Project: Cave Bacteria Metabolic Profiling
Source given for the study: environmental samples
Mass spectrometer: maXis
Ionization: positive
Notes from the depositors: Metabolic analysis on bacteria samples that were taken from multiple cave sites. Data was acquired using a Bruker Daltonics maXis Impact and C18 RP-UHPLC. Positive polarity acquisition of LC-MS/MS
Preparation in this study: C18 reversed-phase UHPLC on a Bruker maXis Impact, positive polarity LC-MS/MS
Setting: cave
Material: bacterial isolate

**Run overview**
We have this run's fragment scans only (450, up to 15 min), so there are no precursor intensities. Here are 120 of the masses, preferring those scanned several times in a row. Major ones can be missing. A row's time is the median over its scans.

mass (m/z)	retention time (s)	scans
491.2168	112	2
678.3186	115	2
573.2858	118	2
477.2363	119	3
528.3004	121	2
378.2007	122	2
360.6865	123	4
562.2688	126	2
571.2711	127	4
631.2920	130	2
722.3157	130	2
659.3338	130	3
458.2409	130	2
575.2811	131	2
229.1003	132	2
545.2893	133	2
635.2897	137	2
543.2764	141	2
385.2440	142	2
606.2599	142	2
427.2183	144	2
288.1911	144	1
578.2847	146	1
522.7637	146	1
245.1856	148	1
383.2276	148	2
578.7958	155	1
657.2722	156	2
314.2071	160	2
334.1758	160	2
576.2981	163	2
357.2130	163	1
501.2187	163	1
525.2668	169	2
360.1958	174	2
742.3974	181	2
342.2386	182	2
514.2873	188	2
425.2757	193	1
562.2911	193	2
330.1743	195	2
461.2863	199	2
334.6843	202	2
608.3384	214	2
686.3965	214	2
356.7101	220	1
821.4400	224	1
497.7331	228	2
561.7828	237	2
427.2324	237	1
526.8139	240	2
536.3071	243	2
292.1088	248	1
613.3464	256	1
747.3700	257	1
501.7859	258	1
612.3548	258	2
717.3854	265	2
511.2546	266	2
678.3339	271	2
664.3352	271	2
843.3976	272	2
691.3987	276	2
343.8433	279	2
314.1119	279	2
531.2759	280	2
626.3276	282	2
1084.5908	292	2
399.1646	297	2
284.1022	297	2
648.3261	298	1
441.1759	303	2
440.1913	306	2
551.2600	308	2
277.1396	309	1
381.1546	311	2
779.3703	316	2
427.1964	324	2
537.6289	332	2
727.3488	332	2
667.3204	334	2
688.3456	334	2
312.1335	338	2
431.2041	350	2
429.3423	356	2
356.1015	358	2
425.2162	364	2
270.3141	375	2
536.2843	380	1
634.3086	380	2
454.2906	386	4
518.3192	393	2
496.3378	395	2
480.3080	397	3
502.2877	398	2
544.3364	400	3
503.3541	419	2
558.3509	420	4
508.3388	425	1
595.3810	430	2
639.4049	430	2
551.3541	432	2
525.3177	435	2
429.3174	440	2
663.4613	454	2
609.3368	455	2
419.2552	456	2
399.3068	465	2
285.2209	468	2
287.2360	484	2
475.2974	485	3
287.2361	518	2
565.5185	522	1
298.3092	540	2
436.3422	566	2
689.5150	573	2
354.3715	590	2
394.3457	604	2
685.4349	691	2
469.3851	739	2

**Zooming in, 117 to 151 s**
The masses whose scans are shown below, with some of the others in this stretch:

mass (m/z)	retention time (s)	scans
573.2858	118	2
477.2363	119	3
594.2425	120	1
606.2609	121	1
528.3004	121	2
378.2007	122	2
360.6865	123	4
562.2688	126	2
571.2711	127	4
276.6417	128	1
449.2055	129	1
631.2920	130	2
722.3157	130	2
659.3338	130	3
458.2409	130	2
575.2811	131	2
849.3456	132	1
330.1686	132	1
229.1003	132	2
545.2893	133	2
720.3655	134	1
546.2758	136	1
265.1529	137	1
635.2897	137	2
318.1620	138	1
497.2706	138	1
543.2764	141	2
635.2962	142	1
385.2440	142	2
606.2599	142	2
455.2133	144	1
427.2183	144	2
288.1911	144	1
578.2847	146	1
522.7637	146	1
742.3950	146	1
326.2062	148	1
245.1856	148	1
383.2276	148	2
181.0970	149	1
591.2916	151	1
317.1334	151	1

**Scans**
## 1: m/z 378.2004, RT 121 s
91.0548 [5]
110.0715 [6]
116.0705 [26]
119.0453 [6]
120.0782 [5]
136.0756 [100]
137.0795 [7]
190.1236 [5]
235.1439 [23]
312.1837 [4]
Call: [M+H]+ of C19H27N3O5; probably Tyr-Val-Pro, CC(C)C(NC(=O)C(N)Cc1ccc(O)cc1)C(=O)N1CCCC1C(=O)O or a near isomer. (p = 0.76). Likely class: Carboxylic acids and derivatives.
Peak formulas, by exact mass:
91.0548 C7H7+
110.0715 C5H8N3+
116.0705 C5H10NO2+
119.0453 C3H7N2O3+
136.0756 C8H10NO+
190.1236 C12H16NO+ (C7H12N2O4 lost)
235.1439 C13H19N2O2+ (C6H9NO3 lost)

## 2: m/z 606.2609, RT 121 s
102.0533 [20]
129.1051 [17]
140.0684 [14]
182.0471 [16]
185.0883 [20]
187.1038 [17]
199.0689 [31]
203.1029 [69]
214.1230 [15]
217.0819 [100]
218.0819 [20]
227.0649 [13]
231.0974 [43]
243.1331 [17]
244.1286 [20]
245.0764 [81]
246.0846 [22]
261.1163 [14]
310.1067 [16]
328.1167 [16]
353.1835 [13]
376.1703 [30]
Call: C24H40N5O13+; most likely C24H39N5O13 as [M+H]+. No structure assigned. (p = 0.88).
Peak formulas, by exact mass:
203.1029 C8H15N2O4+
214.1230 C14H16NO+
217.0819 C8H13N2O5+
218.0819 C12H12NO3+
231.0974 C9H15N2O5+
243.1331 C11H19N2O4+
244.1286 C10H18N3O4+
245.0764 C9H13N2O6+
261.1163 C16H13N4+

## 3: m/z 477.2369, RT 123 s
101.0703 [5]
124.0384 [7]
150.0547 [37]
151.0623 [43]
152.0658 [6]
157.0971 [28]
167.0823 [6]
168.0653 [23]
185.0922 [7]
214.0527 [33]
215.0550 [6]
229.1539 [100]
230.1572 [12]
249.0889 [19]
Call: C20H37N4O7S+; most likely C20H36N4O7S as [M+H]+. No structure assigned. (p = 0.90). Likely class: Polypeptides.
Peak formulas, by exact mass:
101.0703 C4H9N2O+
124.0384 C6H6NO2+
150.0547 C8H8NO2+
151.0623 C6H7N4O+
157.0971 C7H13N2O2+
167.0823 C8H11N2O2+
168.0653 C8H10NO3+
185.0922 C8H13N2O3+
214.0527 C9H12NO3S+
229.1539 C11H21N2O3+
Ranked candidates for C20H36N4O7S [M+H]+:
CCC(C)C(NC(=O)C1CCCN1C(=O)C(CCS(C)=O)NC(=O)C(N)C(C)O)C(=O)O (in silico): 0.08
CC(C)CC(NC(=O)C1CCCN1C(=O)C(CCS(C)=O)NC(=O)C(N)C(C)O)C(=O)O (in silico): 0.03
not listed: 0.89

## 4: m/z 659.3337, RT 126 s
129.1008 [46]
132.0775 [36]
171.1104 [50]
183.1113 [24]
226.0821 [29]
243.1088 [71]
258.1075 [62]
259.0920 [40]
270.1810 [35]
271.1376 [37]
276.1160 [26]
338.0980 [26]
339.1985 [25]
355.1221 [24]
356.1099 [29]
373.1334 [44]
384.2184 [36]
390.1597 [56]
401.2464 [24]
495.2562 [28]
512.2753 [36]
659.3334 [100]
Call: C27H47N8O11+; most likely C27H46N8O11 as [M+H]+. No structure assigned. A better scan would help confirm this. (p = 0.83).
Peak formulas, by exact mass:
132.0775 C4H10N3O2+
270.1810 C13H24N3O3+
512.2753 C23H38N5O8+ (C4H9N3O3 lost)
659.3334 precursor
Ranked candidates for C27H46N8O11 [M+H]+:
CCC(C)C(N)C(=O)NCC(=O)NC(C(=O)NC(CC(N)=O)C(=O)NC(CCC(N)=O)C(=O)NC(CCC(=O)O)C(=O)O)C(C)C (in silico): 0.13
not listed: 0.87

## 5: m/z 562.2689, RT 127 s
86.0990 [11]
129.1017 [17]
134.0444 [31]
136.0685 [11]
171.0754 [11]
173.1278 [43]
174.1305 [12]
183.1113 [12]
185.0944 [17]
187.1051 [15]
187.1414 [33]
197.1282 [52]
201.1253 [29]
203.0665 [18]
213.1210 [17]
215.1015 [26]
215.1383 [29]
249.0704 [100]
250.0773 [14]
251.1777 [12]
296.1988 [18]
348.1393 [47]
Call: C23H40N5O11+; most likely C23H39N5O11 as [M+H]+. No structure assigned. (p = 0.94).
Peak formulas, by exact mass:
129.1017 C6H13N2O+
171.0754 C7H11N2O3+
173.1278 C8H17N2O2+
197.1282 C10H17N2O2+
203.0665 C7H11N2O5+
215.1015 C9H15N2O4+
215.1383 C10H19N2O3+
250.0773 C6H12N5O6+

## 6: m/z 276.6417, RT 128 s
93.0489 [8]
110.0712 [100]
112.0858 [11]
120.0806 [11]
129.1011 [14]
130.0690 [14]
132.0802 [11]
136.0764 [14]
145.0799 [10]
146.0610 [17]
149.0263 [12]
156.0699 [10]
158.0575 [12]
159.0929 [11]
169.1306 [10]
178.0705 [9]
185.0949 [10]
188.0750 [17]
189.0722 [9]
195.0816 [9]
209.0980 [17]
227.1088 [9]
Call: Formula: undetermined. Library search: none.

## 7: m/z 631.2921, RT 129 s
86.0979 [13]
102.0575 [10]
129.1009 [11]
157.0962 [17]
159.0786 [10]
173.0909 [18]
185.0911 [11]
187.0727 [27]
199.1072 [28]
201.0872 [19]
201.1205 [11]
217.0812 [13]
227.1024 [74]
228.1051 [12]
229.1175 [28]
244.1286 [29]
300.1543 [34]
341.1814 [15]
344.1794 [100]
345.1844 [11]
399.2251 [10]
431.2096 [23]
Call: C26H43N6O12+; most likely C26H42N6O12 as [M+H]+. No structure assigned. (p = 0.96). Likely class: Polypeptides.
Peak formulas, by exact mass:
86.0979 C5H12N+
157.0962 C7H13N2O2+
185.0911 C8H13N2O3+
199.1072 C9H15N2O3+
244.1286 C10H18N3O4+

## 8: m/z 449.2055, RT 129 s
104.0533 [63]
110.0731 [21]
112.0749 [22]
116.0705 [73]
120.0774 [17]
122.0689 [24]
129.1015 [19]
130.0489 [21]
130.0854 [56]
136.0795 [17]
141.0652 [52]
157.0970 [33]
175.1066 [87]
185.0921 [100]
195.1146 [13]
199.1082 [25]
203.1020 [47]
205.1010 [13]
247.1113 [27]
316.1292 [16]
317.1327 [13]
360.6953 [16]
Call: [M+H]+ of C18H32N4O7S; a weak lead is CSCCC(NC(=O)C(NC(=O)C(N)C(C)O)C(C)O)C(=O)N1CCCC1C(=O)O or something close to it. (p = 0.63).
Peak formulas, by exact mass:
104.0533 C4H10NS+
112.0749 C6H10NO+
116.0705 C5H10NO2+
120.0774 C3H10N3O2+
129.1015 C6H13N2O+
130.0489 C5H8NO3+
130.0854 C6H12NO2+
136.0795 C5H14NOS+
141.0652 C6H9N2O2+
157.0970 C7H13N2O2+
175.1066 C7H15N2O3+
185.0921 C8H13N2O3+
199.1082 C9H15N2O3+
203.1020 C8H15N2O4+
247.1113 C10H19N2O3S+

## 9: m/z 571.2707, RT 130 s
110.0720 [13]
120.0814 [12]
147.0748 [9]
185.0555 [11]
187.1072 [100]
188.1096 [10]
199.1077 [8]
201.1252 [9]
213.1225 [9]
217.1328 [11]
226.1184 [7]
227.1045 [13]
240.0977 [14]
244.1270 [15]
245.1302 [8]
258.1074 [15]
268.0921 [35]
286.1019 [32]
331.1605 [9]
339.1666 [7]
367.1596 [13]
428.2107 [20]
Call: C24H39N6O10+; most likely C24H38N6O10 as [M+H]+. No structure assigned. A better scan would help confirm this. (p = 0.76).
Peak formulas, by exact mass:
110.0720 C5H8N3+
120.0814 C8H10N+
187.1072 C8H15N2O3+
199.1077 C9H15N2O3+
213.1225 C10H17N2O3+
217.1328 C13H17N2O+
226.1184 C10H16N3O3+
240.0977 C10H14N3O4+

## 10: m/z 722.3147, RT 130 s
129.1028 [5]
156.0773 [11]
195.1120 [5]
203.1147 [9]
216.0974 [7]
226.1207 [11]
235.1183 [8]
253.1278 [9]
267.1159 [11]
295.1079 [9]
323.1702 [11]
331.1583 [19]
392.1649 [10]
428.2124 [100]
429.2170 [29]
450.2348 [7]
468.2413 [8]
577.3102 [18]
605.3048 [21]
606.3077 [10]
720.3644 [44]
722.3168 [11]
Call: C32H48N7O10S+; most likely C32H47N7O10S as [M+H]+. No structure assigned. A better scan would help confirm this. (p = 0.74).
Peak formulas, by exact mass:
129.1028 C6H13N2O+
156.0773 C6H10N3O2+
195.1120 C10H15N2O2+
203.1147 C7H15N4O3+
722.3168 precursor
Ranked candidates for C32H47N7O10S [M+H]+:
CS(=O)CCC(N)C(=O)NC(Cc1ccccc1)C(=O)N1CCCC1C(=O)N1CCCC1C(=O)NC(CCC(N)=O)C(=O)NC(CO)C(=O)O (in silico): 0.14
not listed: 0.86

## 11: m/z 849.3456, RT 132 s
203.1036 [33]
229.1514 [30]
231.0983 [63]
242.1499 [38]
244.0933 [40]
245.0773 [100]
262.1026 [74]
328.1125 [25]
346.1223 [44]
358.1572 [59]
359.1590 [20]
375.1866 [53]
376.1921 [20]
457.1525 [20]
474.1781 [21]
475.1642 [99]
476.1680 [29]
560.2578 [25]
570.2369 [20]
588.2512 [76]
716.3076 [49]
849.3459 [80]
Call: Tentative composition C33H53N8O18+. (p = 0.67).
Peak formulas, by exact mass:
242.1499 C11H20N3O3+
849.3459 precursor

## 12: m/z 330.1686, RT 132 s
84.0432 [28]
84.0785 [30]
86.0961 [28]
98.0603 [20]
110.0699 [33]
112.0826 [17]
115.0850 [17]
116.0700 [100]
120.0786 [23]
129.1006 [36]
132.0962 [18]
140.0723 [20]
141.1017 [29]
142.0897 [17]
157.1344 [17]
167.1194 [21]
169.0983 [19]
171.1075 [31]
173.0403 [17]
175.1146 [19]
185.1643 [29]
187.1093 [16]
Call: Small ions: 140.0723 C7H10NO2+, 116.0700 C5H10NO2+, 115.0850 C5H11N2O+, 86.0961 C5H12N+. Formula: undetermined. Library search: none.

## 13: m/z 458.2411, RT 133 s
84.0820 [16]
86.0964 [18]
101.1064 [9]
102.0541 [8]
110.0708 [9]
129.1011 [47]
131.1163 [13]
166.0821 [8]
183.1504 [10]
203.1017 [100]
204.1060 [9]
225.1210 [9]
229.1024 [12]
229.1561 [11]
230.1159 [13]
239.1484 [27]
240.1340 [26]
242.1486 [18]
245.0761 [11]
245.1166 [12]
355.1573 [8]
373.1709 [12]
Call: Small ions: 102.0541 C4H8NO2+, 101.1064 C5H13N2+, 86.0964 C5H12N+, 84.0820 C5H10N+. Formula: undetermined. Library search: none.

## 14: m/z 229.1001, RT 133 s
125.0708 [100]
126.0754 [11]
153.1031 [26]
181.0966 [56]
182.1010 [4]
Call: [M+H]+ of C10H16N2O2S; a weak lead is cyclo(methionylpropyl), CSCCC1NC(=O)C2CCCN2C1=O or something close to it. (p = 0.54).
Peak formulas, by exact mass:
125.0708 C6H9N2O+ (C4H8OS lost)
153.1031 C8H13N2O+ (C2H4OS lost)
181.0966 C9H13N2O2+ (CH4S lost)

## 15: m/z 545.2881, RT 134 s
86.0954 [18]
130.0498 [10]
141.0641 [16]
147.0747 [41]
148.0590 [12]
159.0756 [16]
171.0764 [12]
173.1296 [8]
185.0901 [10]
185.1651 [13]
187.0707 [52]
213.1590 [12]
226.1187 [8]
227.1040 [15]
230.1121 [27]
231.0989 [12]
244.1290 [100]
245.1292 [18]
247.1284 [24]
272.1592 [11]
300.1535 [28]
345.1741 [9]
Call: Small ions: 147.0747 C5H11N2O3+, 86.0954 C5H12N+. Formula: undetermined. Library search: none.

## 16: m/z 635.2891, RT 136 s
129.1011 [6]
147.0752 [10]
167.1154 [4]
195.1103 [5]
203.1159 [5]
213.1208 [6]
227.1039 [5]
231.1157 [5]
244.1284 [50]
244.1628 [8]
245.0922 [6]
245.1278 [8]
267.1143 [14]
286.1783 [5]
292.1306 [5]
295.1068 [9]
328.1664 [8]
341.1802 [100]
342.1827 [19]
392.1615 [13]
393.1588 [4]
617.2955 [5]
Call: C29H43N6O8S+; most likely C29H42N6O8S as [M+H]+. No structure assigned. (p = 0.76).
Peak formulas, by exact mass:
167.1154 C4H15N4O3+
213.1208 C5H17N4O5+
244.1284 C10H18N3O4+
245.1278 C14H17N2O2+
Ranked candidates for C29H42N6O8S [M+H]+:
CS(=O)CCC(N)C(=O)NC(Cc1ccccc1)C(=O)N1CCCC1C(=O)N1CCCC1C(=O)NC(CCC(N)=O)C(=O)O (in silico): 0.10
not listed: 0.90

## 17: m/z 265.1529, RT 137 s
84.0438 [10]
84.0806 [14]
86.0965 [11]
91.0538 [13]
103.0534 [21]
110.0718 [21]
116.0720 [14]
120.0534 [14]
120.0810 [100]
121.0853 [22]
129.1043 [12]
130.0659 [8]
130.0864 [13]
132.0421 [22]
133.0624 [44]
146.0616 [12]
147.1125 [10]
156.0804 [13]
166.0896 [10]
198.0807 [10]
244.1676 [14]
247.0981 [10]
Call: Tentative composition C14H21N2O3+. (p = 0.58).
Peak formulas, by exact mass:
84.0438 C4H6NO+ (C10H15NO2 lost)
84.0806 C5H10N+ (C9H11NO3 lost)
86.0965 C5H12N+ (C9H9NO3 lost)
91.0538 C7H7+ (C7H14N2O3 lost)
103.0534 C8H7+ (C6H14N2O3 lost)
116.0720 C5H10NO2+ (C9H11NO lost)
120.0810 C8H10N+ (C6H11NO3 lost)
130.0659 C9H8N+ (C5H13NO3 lost)
130.0864 C6H12NO2+ (C8H9NO lost)
133.0624 C4H9N2O3+ (C10H12 lost)
146.0616 C9H8NO+ (C5H13NO2 lost)
147.1125 C6H15N2O2+ (C8H6O lost)
156.0804 C11H10N+

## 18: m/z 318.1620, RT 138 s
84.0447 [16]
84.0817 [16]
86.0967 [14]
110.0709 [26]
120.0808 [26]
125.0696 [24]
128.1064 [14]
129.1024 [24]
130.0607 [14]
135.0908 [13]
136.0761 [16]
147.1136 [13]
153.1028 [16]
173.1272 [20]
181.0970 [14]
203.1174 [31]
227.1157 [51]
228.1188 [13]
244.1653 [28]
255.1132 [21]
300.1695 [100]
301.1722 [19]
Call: Small ions: 86.0967 C5H12N+, 84.0817 C5H10N+. Formula: undetermined. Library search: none.

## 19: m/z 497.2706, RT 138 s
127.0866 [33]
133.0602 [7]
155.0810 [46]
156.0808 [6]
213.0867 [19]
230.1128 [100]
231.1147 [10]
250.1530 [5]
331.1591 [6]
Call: [M+H]+ of C22H36N6O7; a weak lead is CCC(C)C(NC(=O)C1CCCN1C(=O)CN)C(=O)N1CCCC1C(=O)NC(CC(N)=O)C(=O)O or something close to it. (p = 0.52). Likely class: Polypeptides.
Peak formulas, by exact mass:
127.0866 C6H11N2O+
133.0602 C4H9N2O3+
155.0810 C7H11N2O2+
156.0808 C11H10N+
230.1128 C9H16N3O4+
331.1591 C13H23N4O6+ (C9H14N2O lost)

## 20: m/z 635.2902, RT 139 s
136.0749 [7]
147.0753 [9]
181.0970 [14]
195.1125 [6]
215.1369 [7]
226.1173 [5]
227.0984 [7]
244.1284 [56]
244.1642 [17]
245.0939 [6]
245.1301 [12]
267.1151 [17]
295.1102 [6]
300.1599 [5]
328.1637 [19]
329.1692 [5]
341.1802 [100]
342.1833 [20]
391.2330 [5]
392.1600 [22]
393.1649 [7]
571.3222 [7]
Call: C29H43N6O8S+; most likely C29H42N6O8S as [M+H]+. No structure assigned. A better scan would help confirm this. (p = 0.71).
Peak formulas, by exact mass:
136.0749 C8H10NO+
181.0970 C9H13N2O2+
195.1125 C10H15N2O2+
244.1284 C10H18N3O4+
244.1642 C11H22N3O3+
571.3222 C29H43N6O6+ (O2S lost)

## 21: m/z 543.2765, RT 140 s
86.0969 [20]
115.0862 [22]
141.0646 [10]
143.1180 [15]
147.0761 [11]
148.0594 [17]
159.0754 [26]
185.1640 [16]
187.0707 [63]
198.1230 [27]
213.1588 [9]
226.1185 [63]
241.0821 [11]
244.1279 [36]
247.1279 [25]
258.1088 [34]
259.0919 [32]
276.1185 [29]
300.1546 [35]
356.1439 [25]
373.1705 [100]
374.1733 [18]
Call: C23H39N6O9+; most likely C23H38N6O9 as [M+H]+. No structure assigned. (p = 0.94).
Peak formulas, by exact mass:
86.0969 C5H12N+
115.0862 C5H11N2O+
143.1180 C7H15N2O+
147.0761 C5H11N2O3+
148.0594 C5H10NO4+
185.1640 C10H21N2O+
198.1230 C9H16N3O2+
213.1588 C11H21N2O2+
226.1185 C10H16N3O3+
258.1088 C10H16N3O5+

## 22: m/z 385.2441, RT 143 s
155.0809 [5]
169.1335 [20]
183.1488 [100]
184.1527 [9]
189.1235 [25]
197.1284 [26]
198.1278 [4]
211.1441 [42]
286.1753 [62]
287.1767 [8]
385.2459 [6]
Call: C18H33N4O5+; most likely C18H32N4O5 as [M+H]+. No structure assigned. (p = 0.99). Likely class: Polypeptides.
Peak formulas, by exact mass:
155.0809 C7H11N2O2+
169.1335 C9H17N2O+
183.1488 C10H19N2O+
189.1235 C8H17N2O3+ (C10H16N2O2 lost)
197.1284 C10H17N2O2+ (C8H16N2O3 lost)
198.1278 C14H16N+
211.1441 C11H19N2O2+ (C7H14N2O3 lost)
286.1753 C13H24N3O4+ (C5H9NO lost)
385.2459 precursor
Ranked candidates for C18H32N4O5 [M+H]+:
CC(C)CC(NC(=O)C1CCCN1C(=O)C(N)C(C)C)C(=O)NCC(=O)O (in silico): 0.17
CCC(C)C(NC(=O)C1CCCN1C(=O)C(N)C(C)C)C(=O)NCC(=O)O (in silico): 0.05
not listed: 0.78

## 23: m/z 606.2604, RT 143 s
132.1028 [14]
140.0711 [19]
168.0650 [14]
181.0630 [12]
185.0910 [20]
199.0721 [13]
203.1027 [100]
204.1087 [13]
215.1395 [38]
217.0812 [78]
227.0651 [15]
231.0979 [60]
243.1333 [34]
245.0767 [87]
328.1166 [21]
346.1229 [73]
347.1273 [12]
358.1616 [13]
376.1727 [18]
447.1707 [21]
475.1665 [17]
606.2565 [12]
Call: C24H40N5O13+; most likely C24H39N5O13 as [M+H]+. No structure assigned. (p = 0.98). Likely class: Carboxylic acids and derivatives.
Peak formulas, by exact mass:
132.1028 C6H14NO2+
140.0711 C7H10NO2+
168.0650 C8H10NO3+
185.0910 C8H13N2O3+
199.0721 C8H11N2O4+
203.1027 C8H15N2O4+
215.1395 C10H19N2O3+
217.0812 C8H13N2O5+
231.0979 C9H15N2O5+
243.1333 C11H19N2O4+
245.0767 C9H13N2O6+
358.1616 C15H24N3O7+
447.1707 C17H27N4O10+ (C7H13NO3 lost)
606.2565 precursor
Ranked candidates for C24H39N5O13 [M+H]+:
CCC(C)C(NC(=O)C(CCC(=O)O)NC(=O)C(CC(=O)O)NC(=O)C(CCC(=O)O)NC(=O)C(N)C(C)O)C(=O)O (in silico): 0.06
CC(C)CC(NC(=O)C(CCC(=O)O)NC(=O)C(CC(=O)O)NC(=O)C(CCC(=O)O)NC(=O)C(N)C(C)O)C(=O)O (in silico): 0.04
not listed: 0.90

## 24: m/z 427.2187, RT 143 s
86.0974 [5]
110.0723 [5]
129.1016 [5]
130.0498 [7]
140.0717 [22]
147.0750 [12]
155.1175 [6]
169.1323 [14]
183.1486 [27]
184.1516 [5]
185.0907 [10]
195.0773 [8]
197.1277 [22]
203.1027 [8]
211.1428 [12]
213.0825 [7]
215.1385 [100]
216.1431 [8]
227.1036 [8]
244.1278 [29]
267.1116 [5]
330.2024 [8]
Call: The ion is C19H31N4O7+. (p = 0.90).
Peak formulas, by exact mass:
86.0974 C5H12N+
110.0723 C5H8N3+
129.1016 C6H13N2O+
130.0498 C5H8NO3+
140.0717 C7H10NO2+
147.0750 C5H11N2O3+
155.1175 C8H15N2O+
169.1323 C9H17N2O+
183.1486 C10H19N2O+
185.0907 C8H13N2O3+
195.0773 C9H11N2O3+
197.1277 C10H17N2O2+
203.1027 C8H15N2O4+
211.1428 C11H19N2O2+
213.0825 C4H13N4O6+
215.1385 C10H19N2O3+
227.1036 C10H15N2O4+
244.1278 C10H18N3O4+ (C9H13NO3 lost)
330.2024 C15H28N3O5+ (C4H3NO2 lost)
Ranked candidates for C19H32N4O8 [M+H-H2O]+:
CC(C)C(NC(=O)C1CCCN1C(=O)C(NC(=O)C(N)CCC(=O)O)C(C)O)C(=O)O (in silico): 0.17
not listed: 0.83

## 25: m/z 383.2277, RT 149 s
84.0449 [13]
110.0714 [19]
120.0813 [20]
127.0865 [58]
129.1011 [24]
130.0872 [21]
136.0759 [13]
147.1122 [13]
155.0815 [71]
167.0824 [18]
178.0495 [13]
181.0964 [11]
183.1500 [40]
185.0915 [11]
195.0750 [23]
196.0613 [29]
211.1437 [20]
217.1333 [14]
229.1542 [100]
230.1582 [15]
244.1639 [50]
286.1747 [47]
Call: C18H31N4O5+; most likely C18H30N4O5 as [M+H]+. No structure assigned. (p = 0.94). Likely class: Polypeptides.
Peak formulas, by exact mass:
84.0449 C4H6NO+
110.0714 C5H8N3+
120.0813 C8H10N+
127.0865 C6H11N2O+
129.1011 C6H13N2O+
130.0872 C6H12NO2+
136.0759 C8H10NO+
147.1122 C6H15N2O2+
155.0815 C7H11N2O2+
167.0824 C8H11N2O2+
178.0495 C9H8NO3+
181.0964 C9H13N2O2+
183.1500 C10H19N2O+
185.0915 C8H13N2O3+ (C10H18N2O2 lost)
195.0750 C9H11N2O3+ (C9H20N2O2 lost)
196.0613 C9H10NO4+ (C9H21N3O lost)
211.1437 C11H19N2O2+ (C7H12N2O3 lost)
217.1333 C13H17N2O+ (C5H14N2O4 lost)
229.1542 C11H21N2O3+ (C7H10N2O2 lost)
244.1639 C11H22N3O3+ (C7H9NO2 lost)
286.1747 C13H24N3O4+ (C5H7NO lost)

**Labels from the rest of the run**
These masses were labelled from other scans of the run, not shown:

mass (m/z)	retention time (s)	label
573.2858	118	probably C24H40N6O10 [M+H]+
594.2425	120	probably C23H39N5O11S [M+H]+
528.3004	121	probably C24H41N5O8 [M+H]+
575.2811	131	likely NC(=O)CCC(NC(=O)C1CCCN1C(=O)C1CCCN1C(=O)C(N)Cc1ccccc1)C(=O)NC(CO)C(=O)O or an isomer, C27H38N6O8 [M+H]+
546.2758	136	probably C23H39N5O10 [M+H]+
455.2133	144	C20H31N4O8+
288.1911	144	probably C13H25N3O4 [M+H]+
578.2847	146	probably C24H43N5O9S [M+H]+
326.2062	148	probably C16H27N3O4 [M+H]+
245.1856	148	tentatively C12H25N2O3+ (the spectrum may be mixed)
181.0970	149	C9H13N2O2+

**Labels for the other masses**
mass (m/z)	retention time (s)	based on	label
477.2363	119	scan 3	probably C20H36N4O7S [M+H]+
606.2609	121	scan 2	probably C24H39N5O13 [M+H]+
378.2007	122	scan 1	likely Tyr-Val-Pro or an isomer, C19H27N3O5 [M+H]+
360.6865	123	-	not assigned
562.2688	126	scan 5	probably C23H39N5O11 [M+H]+
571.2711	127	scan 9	probably C24H38N6O10 [M+H]+
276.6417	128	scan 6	not assigned
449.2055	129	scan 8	tentatively CSCCC(NC(=O)C(NC(=O)C(N)C(C)O)C(C)O)C(=O)N1CCCC1C(=O)O or an isomer, C18H32N4O7S [M+H]+
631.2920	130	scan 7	probably C26H42N6O12 [M+H]+
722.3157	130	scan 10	probably C32H47N7O10S [M+H]+
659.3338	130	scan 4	probably C27H46N8O11 [M+H]+
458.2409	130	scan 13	not assigned
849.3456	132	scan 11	tentatively C33H53N8O18+
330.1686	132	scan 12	not assigned
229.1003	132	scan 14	tentatively cyclo(methionylpropyl) or an isomer, C10H16N2O2S [M+H]+
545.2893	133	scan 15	not assigned
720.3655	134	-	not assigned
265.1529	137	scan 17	tentatively C14H21N2O3+
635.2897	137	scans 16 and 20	probably C29H42N6O8S [M+H]+
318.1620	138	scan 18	not assigned
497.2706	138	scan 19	tentatively CCC(C)C(NC(=O)C1CCCN1C(=O)CN)C(=O)N1CCCC1C(=O)NC(CC(N)=O)C(=O)O or an isomer, C22H36N6O7 [M+H]+
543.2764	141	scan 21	probably C23H38N6O9 [M+H]+
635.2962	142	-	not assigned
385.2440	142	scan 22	probably C18H32N4O5 [M+H]+
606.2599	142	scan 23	probably C24H39N5O13 [M+H]+
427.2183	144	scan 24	C19H31N4O7+
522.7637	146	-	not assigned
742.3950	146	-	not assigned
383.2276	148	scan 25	probably C18H30N4O5 [M+H]+
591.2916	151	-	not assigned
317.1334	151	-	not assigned